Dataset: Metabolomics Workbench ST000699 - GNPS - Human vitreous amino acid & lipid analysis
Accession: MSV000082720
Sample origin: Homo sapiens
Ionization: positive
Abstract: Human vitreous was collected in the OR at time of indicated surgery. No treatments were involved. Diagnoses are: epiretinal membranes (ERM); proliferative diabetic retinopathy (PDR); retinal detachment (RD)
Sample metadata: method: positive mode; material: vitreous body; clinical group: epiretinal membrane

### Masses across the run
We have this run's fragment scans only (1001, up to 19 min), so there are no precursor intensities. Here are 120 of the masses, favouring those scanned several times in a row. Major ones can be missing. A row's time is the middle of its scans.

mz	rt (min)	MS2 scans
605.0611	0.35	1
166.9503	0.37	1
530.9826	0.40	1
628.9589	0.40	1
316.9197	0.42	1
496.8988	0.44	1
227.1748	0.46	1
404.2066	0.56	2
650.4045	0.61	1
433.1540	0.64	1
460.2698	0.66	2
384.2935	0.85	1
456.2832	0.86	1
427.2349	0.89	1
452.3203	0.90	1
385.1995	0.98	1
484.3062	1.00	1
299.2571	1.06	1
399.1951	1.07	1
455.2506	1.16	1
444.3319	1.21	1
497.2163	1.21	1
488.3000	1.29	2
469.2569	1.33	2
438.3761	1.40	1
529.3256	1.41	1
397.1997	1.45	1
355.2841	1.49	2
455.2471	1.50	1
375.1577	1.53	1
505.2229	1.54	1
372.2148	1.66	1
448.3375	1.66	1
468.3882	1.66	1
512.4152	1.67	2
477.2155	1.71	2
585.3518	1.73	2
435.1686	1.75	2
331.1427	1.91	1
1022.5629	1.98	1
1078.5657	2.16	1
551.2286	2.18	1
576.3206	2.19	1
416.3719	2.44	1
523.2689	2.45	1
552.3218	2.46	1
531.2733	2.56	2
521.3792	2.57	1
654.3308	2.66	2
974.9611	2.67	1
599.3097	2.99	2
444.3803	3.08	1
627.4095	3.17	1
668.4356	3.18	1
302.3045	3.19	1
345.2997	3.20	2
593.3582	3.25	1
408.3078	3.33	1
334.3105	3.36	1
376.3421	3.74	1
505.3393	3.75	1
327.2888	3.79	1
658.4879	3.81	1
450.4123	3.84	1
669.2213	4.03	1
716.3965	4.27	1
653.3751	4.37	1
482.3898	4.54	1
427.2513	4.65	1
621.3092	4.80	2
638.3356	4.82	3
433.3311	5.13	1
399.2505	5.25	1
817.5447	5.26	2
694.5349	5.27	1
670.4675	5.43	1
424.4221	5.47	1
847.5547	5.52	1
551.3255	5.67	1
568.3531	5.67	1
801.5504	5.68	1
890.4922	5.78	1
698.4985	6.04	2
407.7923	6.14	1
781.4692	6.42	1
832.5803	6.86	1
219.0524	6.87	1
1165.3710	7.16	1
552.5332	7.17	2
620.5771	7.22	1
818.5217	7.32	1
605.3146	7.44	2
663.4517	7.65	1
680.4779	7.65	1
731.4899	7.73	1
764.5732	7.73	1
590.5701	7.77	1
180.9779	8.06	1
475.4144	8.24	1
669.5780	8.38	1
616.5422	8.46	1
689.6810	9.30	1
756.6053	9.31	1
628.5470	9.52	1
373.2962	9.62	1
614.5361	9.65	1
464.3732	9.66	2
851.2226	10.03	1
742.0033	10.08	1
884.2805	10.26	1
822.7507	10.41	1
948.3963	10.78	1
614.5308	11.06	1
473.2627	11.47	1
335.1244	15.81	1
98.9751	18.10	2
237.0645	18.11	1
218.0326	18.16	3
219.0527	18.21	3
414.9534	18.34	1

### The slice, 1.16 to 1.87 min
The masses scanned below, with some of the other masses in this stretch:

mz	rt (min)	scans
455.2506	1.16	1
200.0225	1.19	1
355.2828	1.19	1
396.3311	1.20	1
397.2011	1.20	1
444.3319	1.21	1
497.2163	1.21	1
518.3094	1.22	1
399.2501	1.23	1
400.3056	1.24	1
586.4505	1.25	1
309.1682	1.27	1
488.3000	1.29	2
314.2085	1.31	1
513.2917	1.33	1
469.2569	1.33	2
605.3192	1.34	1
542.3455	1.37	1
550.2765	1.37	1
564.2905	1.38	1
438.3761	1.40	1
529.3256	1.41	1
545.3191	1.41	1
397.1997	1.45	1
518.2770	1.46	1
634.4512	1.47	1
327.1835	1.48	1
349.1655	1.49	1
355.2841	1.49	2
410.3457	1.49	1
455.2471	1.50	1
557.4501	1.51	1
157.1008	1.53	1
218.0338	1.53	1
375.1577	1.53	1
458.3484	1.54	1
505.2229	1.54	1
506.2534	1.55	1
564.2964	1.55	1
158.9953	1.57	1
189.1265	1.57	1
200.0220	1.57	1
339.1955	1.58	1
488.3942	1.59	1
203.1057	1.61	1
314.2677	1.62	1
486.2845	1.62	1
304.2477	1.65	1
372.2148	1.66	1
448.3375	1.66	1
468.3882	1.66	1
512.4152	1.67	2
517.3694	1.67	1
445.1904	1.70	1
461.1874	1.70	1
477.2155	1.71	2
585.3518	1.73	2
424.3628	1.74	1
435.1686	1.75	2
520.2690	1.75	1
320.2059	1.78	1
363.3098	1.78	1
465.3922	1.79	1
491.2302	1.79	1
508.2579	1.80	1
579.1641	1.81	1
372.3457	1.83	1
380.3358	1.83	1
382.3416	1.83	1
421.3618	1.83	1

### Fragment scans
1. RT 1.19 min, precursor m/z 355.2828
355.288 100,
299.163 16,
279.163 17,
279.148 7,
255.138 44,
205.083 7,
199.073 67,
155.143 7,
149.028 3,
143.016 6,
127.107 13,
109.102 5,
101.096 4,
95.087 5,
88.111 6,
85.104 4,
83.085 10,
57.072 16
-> By mass alone: 109.102 C8H13+, 95.087 C7H11+, 88.111 C5H14N+, 83.085 C6H11+. Formula: undetermined. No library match.

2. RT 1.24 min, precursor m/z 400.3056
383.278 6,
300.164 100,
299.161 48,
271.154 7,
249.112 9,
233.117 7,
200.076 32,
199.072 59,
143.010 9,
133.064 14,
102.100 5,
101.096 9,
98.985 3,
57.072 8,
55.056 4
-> The ion is C22H42NO5+. This scan alone may not settle the call.

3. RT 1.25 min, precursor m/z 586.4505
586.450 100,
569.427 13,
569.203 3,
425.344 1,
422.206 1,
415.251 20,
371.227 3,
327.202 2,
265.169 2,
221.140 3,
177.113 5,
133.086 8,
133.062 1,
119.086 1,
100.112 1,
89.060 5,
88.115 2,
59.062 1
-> Tentatively CCCCCCCCCCCOCCOCCOCCOCCOCCOCCOCCOCCOCCO or a related isomer (C29H60O10, [M+NH4]+). Estimated probability 0.50.
Peak assignments:
- 89.060 = C4H9O2+
- 133.086 = C6H13O3+
- 177.113 = C8H17O4+
- 221.140 = C10H21O5+
- 327.202 = C14H31O8+
- 371.227 = C16H35O9+
- 415.251 = C18H39O10+
- 569.427 = C29H61O10+ loss of NH3
- 586.450 = precursor
Possible structures for C29H60O10 [M+NH4]+ (probability):
- CCCCCCCCCCCOCCOCCOCCOCCOCCOCCOCCOCCOCCO (0.24)
- CCCCCCCCCC(C)OCCOCCOCCOCCOCCOCCOCCOCCOCCO (in silico) (0.05)
- something else (0.71)

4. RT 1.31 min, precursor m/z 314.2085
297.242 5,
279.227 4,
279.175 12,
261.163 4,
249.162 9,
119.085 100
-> Ion C20H28NO2+, likely [M+NH4]+ of C20H24O2; structure open. Estimated probability 0.79.
Peak assignments:
- 119.085 = C9H11+
- 249.162 = C19H21+
- 279.175 = C20H23O+ loss of H2O + NH3

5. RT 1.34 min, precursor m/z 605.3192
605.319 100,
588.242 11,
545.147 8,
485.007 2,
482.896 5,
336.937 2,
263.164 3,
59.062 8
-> Ion formula probably C35H45N2O7+. Another ion of the same compound would help confirm this.

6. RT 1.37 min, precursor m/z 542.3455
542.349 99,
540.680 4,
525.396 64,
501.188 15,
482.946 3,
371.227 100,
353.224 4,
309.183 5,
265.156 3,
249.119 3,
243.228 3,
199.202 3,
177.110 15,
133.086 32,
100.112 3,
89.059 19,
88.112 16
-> By mass alone: 89.059 C4H9O2+, 88.112 C5H14N+. Possible markers: 89.059 (polyethylene glycol unit). Formula: undetermined. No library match.

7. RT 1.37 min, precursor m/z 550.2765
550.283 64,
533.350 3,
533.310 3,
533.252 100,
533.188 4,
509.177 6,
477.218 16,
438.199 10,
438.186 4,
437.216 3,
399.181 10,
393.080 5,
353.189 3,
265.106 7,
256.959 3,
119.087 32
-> Ion formula probably C32H40NO7+. Estimated probability 0.58.
Peak assignments:
- 119.087 = C9H11+
- 265.106 = C14H17O5+
- 399.181 = C23H27O6+
- 533.252 = C32H37O7+ loss of NH3
- 550.283 = precursor

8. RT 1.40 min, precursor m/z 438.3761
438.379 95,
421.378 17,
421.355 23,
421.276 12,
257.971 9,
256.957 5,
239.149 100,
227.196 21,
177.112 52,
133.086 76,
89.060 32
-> Ion C23H52NO6+, likely [M+NH4]+ of C23H48O6; structure open. This scan alone may not settle the call. Estimated probability 0.88.
Peak assignments:
- 239.149 = C10H23O6+
- 421.355 = C23H49O6+ loss of NH3
- 438.379 = precursor
Possible structures for C23H48O6 [M+NH4]+ (probability):
- 2-[2-[2-[2-(2-tridecoxyethoxy)ethoxy]ethoxy]ethoxy]ethanol, CCCCCCCCCCCCCOCCOCCOCCOCCOCCO (0.21)
- CCCCCCCCCCCC(C)OCCOCCOCCOCCOCCO (in silico) (0.04)
- something else (0.75)

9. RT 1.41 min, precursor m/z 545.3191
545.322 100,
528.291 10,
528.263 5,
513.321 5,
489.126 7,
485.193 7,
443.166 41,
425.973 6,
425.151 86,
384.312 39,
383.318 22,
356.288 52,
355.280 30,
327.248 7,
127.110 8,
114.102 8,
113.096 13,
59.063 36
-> Mass differences fit NH3 to 528.291. By mass alone: 114.102 C5H12N3+. Formula: undetermined. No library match.

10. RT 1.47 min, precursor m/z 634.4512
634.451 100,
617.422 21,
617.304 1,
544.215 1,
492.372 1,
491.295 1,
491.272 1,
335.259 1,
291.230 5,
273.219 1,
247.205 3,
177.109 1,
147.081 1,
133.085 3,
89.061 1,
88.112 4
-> Tentatively Nonoxynol-9, CCCCCCCCCc1ccc(OCCOCCOCCOCCOCCOCCOCCOCCOCCO)cc1 (C33H60O10, [M+NH4]+). Estimated probability 0.64. Likely class: Phenol ethers.
Peak assignments:
- 133.085 = C6H13O3+
- 247.205 = C17H27O+
- 291.230 = C19H31O2+
- 335.259 = C21H35O3+
- 617.422 = C33H61O10+ loss of NH3
- 634.451 = precursor
Possible structures for C33H60O10 [M+NH4]+ (probability):
- Nonoxynol-9, CCCCCCCCCc1ccc(OCCOCCOCCOCCOCCOCCOCCOCCOCCO)cc1 (0.64)
- CCC(C)CCC(CC)c1ccc(OCCOCCOCCOCCOCCOCCOCCOCCOCCO)cc1 (0.07)
- CCC(C)CC(C)(CC)c1ccc(OCCOCCOCCOCCOCCOCCOCCOCCOCCO)cc1 (0.06)
- CCCCCCC(C)(C)c1ccc(OCCOCCOCCOCCOCCOCCOCCOCCOCCO)cc1 (0.04)
- something else (0.19)

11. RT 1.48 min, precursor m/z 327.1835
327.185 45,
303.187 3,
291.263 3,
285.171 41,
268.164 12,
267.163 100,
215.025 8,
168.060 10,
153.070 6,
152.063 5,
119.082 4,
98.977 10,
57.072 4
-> Likely metal adduct ion. Estimated probability 0.59.

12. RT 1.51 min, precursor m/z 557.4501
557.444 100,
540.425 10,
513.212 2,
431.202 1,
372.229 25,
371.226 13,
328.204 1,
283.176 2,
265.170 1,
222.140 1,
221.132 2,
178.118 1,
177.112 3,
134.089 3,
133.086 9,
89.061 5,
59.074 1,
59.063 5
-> Mass differences fit NH3 to 540.425. By mass alone: 89.061 C4H9O2+. Possible markers: 89.061 (polyethylene glycol unit). Formula: undetermined. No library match.

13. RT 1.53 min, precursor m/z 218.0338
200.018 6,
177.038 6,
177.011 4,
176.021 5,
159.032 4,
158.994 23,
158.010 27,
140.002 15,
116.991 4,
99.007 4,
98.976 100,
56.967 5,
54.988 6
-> Reads as calcium adduct ion (CaC6H12NO5+). Estimated probability 0.62.

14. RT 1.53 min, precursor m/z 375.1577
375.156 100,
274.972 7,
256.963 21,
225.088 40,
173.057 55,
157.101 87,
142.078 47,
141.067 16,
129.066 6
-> Ion C22H24NaO4+, likely [M+Na]+ of C22H24O4; structure open. Estimated probability 0.78.
Peak assignments:
- 157.101 = C12H13+
- 173.057 = C9H10NaO2+
- 225.088 = C13H14NaO2+
- 375.156 = precursor

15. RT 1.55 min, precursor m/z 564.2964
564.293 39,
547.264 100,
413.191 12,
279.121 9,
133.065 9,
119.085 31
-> Ion formula probably C33H42NO7+. This scan alone may not settle the call.

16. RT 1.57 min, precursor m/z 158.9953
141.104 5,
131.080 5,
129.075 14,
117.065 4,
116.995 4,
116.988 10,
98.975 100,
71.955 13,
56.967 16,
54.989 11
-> Likely inorganic or metal-containing ion. Estimated probability 0.80.

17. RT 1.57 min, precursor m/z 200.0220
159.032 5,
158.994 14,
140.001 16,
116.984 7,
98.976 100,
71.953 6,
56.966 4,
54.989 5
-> Reads as calcium adduct ion (CaC6H10NO4+). Estimated probability 0.80.

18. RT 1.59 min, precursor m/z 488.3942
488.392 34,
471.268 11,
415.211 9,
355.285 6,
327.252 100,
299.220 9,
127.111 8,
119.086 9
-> Ion formula probably C27H54NO6+.
Peak assignments:
- 119.086 = C9H11+
- 127.111 = C8H15O+
- 299.220 = C17H31O4+
- 327.252 = C19H35O4+
- 355.285 = C21H39O4+
- 488.392 = precursor

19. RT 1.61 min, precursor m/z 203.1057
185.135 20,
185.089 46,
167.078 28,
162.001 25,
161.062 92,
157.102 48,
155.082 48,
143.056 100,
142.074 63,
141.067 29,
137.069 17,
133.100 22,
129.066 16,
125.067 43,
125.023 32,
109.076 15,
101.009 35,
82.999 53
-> Ion formula probably C13H15O2+. This spectrum alone may not be enough to confirm it. Much of the strong signal is not assigned to this ion.

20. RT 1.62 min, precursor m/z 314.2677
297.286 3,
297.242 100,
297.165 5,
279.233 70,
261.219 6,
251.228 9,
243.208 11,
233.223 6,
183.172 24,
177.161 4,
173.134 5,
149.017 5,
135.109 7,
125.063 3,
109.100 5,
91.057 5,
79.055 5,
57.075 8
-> Ion C18H36NO3+, likely [M+NH4]+ of C18H32O3; structure open. This scan alone may not settle the call. Estimated probability 0.87.
Peak assignments:
- 79.055 = C6H7+
- 279.233 = C18H31O2+ loss of H2O + NH3
- 297.242 = C18H33O3+ loss of NH3

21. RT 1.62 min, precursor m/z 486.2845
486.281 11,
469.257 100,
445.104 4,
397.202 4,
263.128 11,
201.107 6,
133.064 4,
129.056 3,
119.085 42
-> Ion formula probably C28H40NO6+. Estimated probability 0.73.
Peak assignments:
- 119.085 = C9H11+
- 133.064 = C9H9O+
- 263.128 = C15H19O4+
- 397.202 = C24H29O5+ loss of C4H11NO
- 469.257 = C28H37O6+ loss of NH3
- 486.281 = precursor

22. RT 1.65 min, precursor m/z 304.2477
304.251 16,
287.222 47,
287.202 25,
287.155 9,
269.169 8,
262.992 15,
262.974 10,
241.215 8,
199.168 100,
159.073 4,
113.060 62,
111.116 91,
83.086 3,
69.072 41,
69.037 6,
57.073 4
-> [M+NH4]+ of C16H30O4, probably 2,2,4-Trimethyl-1,3-pentadienol diisobutyrate, CC(C)C(=O)OCC(C)(C)C(OC(=O)C(C)C)C(C)C. Estimated probability 0.86. Likely class: Carboxylic acids and derivatives.
Peak assignments:
- 111.116 = C8H15+
- 113.060 = C6H9O2+
- 199.168 = C12H23O2+
- 241.215 = C15H29O2+ loss of CH5NO2
- 287.222 = C16H31O4+ loss of NH3
- 304.251 = precursor
Possible structures for C16H30O4 [M+NH4]+ (probability):
- 2,2,4-Trimethyl-1,3-pentadienol diisobutyrate, CC(C)C(=O)OCC(C)(C)C(OC(=O)C(C)C)C(C)C (0.86)
- something else (0.14)

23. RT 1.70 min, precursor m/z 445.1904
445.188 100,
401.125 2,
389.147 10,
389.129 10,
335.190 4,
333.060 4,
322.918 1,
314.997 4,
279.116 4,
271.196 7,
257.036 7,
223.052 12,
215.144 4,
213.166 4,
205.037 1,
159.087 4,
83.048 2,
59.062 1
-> Mass differences fit C4H8 to 389.129. Tentative formulas, best first: C22H29N4O4S+ 0.13. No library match.

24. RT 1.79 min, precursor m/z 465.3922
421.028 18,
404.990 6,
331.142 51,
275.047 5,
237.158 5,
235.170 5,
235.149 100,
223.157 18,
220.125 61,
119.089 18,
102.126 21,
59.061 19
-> Ion formula probably C24H53N2O6+. Another ion of the same compound would help confirm this.

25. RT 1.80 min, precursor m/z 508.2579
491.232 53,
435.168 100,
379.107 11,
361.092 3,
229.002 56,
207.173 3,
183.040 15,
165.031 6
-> Ion formula probably C23H44NO7P2+. Estimated probability 0.57.
Peak assignments:
- 165.031 = C5H10O4P+
- 229.002 = C5H11O6P2+
- 379.107 = C15H25O7P2+
- 435.168 = C19H33O7P2+ loss of C4H11N
- 491.232 = C23H41O7P2+ loss of NH3

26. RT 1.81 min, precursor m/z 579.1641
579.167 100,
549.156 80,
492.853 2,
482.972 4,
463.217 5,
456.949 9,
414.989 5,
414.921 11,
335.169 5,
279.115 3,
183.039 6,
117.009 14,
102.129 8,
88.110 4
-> Mass differences fit CH2O to 549.156. By mass alone: 102.129 C6H16N+. Formula: undetermined. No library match.

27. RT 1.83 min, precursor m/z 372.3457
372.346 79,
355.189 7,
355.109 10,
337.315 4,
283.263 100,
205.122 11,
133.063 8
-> Ion formula probably C22H46NO3+. This spectrum alone may not be enough to confirm it. Estimated probability 0.56.
Peak assignments:
- 283.263 = C18H35O2+ loss of C4H11NO
- 372.346 = precursor

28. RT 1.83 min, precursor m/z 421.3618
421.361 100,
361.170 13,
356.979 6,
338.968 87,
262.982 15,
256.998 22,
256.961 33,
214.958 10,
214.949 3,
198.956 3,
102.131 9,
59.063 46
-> The ion is C22H49N2O5+. Another ion of the same compound would help confirm this.

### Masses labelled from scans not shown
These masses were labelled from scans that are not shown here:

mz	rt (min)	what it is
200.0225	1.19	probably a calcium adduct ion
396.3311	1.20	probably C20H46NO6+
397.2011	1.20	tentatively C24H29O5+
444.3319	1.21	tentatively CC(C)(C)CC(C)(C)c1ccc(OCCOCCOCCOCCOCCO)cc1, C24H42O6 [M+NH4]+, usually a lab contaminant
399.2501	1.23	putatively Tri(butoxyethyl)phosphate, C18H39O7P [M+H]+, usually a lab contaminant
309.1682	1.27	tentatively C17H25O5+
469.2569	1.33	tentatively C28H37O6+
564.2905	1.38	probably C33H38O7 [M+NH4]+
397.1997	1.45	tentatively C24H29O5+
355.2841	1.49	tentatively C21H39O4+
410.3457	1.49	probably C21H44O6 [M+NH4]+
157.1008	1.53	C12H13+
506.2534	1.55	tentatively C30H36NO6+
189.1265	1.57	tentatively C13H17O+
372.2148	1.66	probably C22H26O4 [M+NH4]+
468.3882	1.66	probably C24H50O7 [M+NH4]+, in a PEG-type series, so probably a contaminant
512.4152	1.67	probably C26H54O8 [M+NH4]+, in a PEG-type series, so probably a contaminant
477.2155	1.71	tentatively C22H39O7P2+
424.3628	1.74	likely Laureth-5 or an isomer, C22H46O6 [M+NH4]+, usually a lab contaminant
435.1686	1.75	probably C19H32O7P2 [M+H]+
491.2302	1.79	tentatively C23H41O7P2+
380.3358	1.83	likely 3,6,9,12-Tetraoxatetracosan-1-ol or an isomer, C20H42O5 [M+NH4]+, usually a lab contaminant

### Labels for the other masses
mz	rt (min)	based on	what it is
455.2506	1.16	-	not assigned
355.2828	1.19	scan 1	not assigned
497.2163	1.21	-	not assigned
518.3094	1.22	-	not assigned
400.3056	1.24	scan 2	probably C22H42NO5+
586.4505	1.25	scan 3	tentatively CCCCCCCCCCCOCCOCCOCCOCCOCCOCCOCCOCCOCCO or an isomer, C29H60O10 [M+NH4]+, usually a lab contaminant
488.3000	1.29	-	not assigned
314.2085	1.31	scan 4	probably C20H24O2 [M+NH4]+
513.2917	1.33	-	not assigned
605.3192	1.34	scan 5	tentatively C35H45N2O7+
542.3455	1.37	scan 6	not assigned
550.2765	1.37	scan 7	tentatively C32H40NO7+
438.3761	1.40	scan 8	probably C23H48O6 [M+NH4]+
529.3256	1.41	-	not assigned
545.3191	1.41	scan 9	not assigned
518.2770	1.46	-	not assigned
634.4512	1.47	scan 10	tentatively Nonoxynol-9, C33H60O10 [M+NH4]+, usually a lab contaminant
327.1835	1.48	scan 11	probably a metal adduct ion
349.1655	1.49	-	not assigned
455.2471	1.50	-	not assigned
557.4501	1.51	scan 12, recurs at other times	not assigned (perhaps background, or a peak's tail)
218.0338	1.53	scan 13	probably a calcium adduct ion
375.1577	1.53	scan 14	probably C22H24O4 [M+Na]+
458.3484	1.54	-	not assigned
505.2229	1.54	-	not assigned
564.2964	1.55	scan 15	tentatively C33H42NO7+
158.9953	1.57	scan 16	probably an inorganic or metal-containing ion
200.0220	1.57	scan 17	probably a calcium adduct ion
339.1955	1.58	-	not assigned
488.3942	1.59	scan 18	tentatively C27H54NO6+
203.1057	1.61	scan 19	tentatively C13H15O2+ (the spectrum may be mixed)
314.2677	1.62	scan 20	probably C18H32O3 [M+NH4]+
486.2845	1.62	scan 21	tentatively C28H40NO6+
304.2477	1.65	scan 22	likely 2,2,4-Trimethyl-1,3-pentadienol diisobutyrate, C16H30O4 [M+NH4]+, usually a lab contaminant
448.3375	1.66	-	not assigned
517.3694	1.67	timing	probably [M+Na]+ of the molecule that gives 512.4152 (C26H54O8), in a PEG-type series, so probably a contaminant
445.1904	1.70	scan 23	not assigned
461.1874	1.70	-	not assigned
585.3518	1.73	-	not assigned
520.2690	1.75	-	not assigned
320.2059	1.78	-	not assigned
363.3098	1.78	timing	probably [M+H]+ of the molecule that gives 380.3358 (likely 3,6,9,12-Tetraoxatetracosan-1-ol or an isomer), usually a lab contaminant
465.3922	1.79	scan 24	tentatively C24H53N2O6+
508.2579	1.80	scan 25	tentatively C23H44NO7P2+
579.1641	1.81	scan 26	not assigned
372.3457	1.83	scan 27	tentatively C22H46NO3+
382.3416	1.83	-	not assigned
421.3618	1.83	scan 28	probably C22H49N2O5+

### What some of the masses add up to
- At 1.67 min, 2 masses probably come from one molecule, C26H54O8, in a PEG-type series, so probably a contaminant: 512.4152 [M+NH4]+ and 517.3694 [M+Na]+.
- At 1.83 min, 2 masses probably come from one molecule, likely 3,6,9,12-Tetraoxatetracosan-1-ol or an isomer (C20H42O5), usually a lab contaminant: 380.3358 [M+NH4]+ and 363.3098 [M+H]+.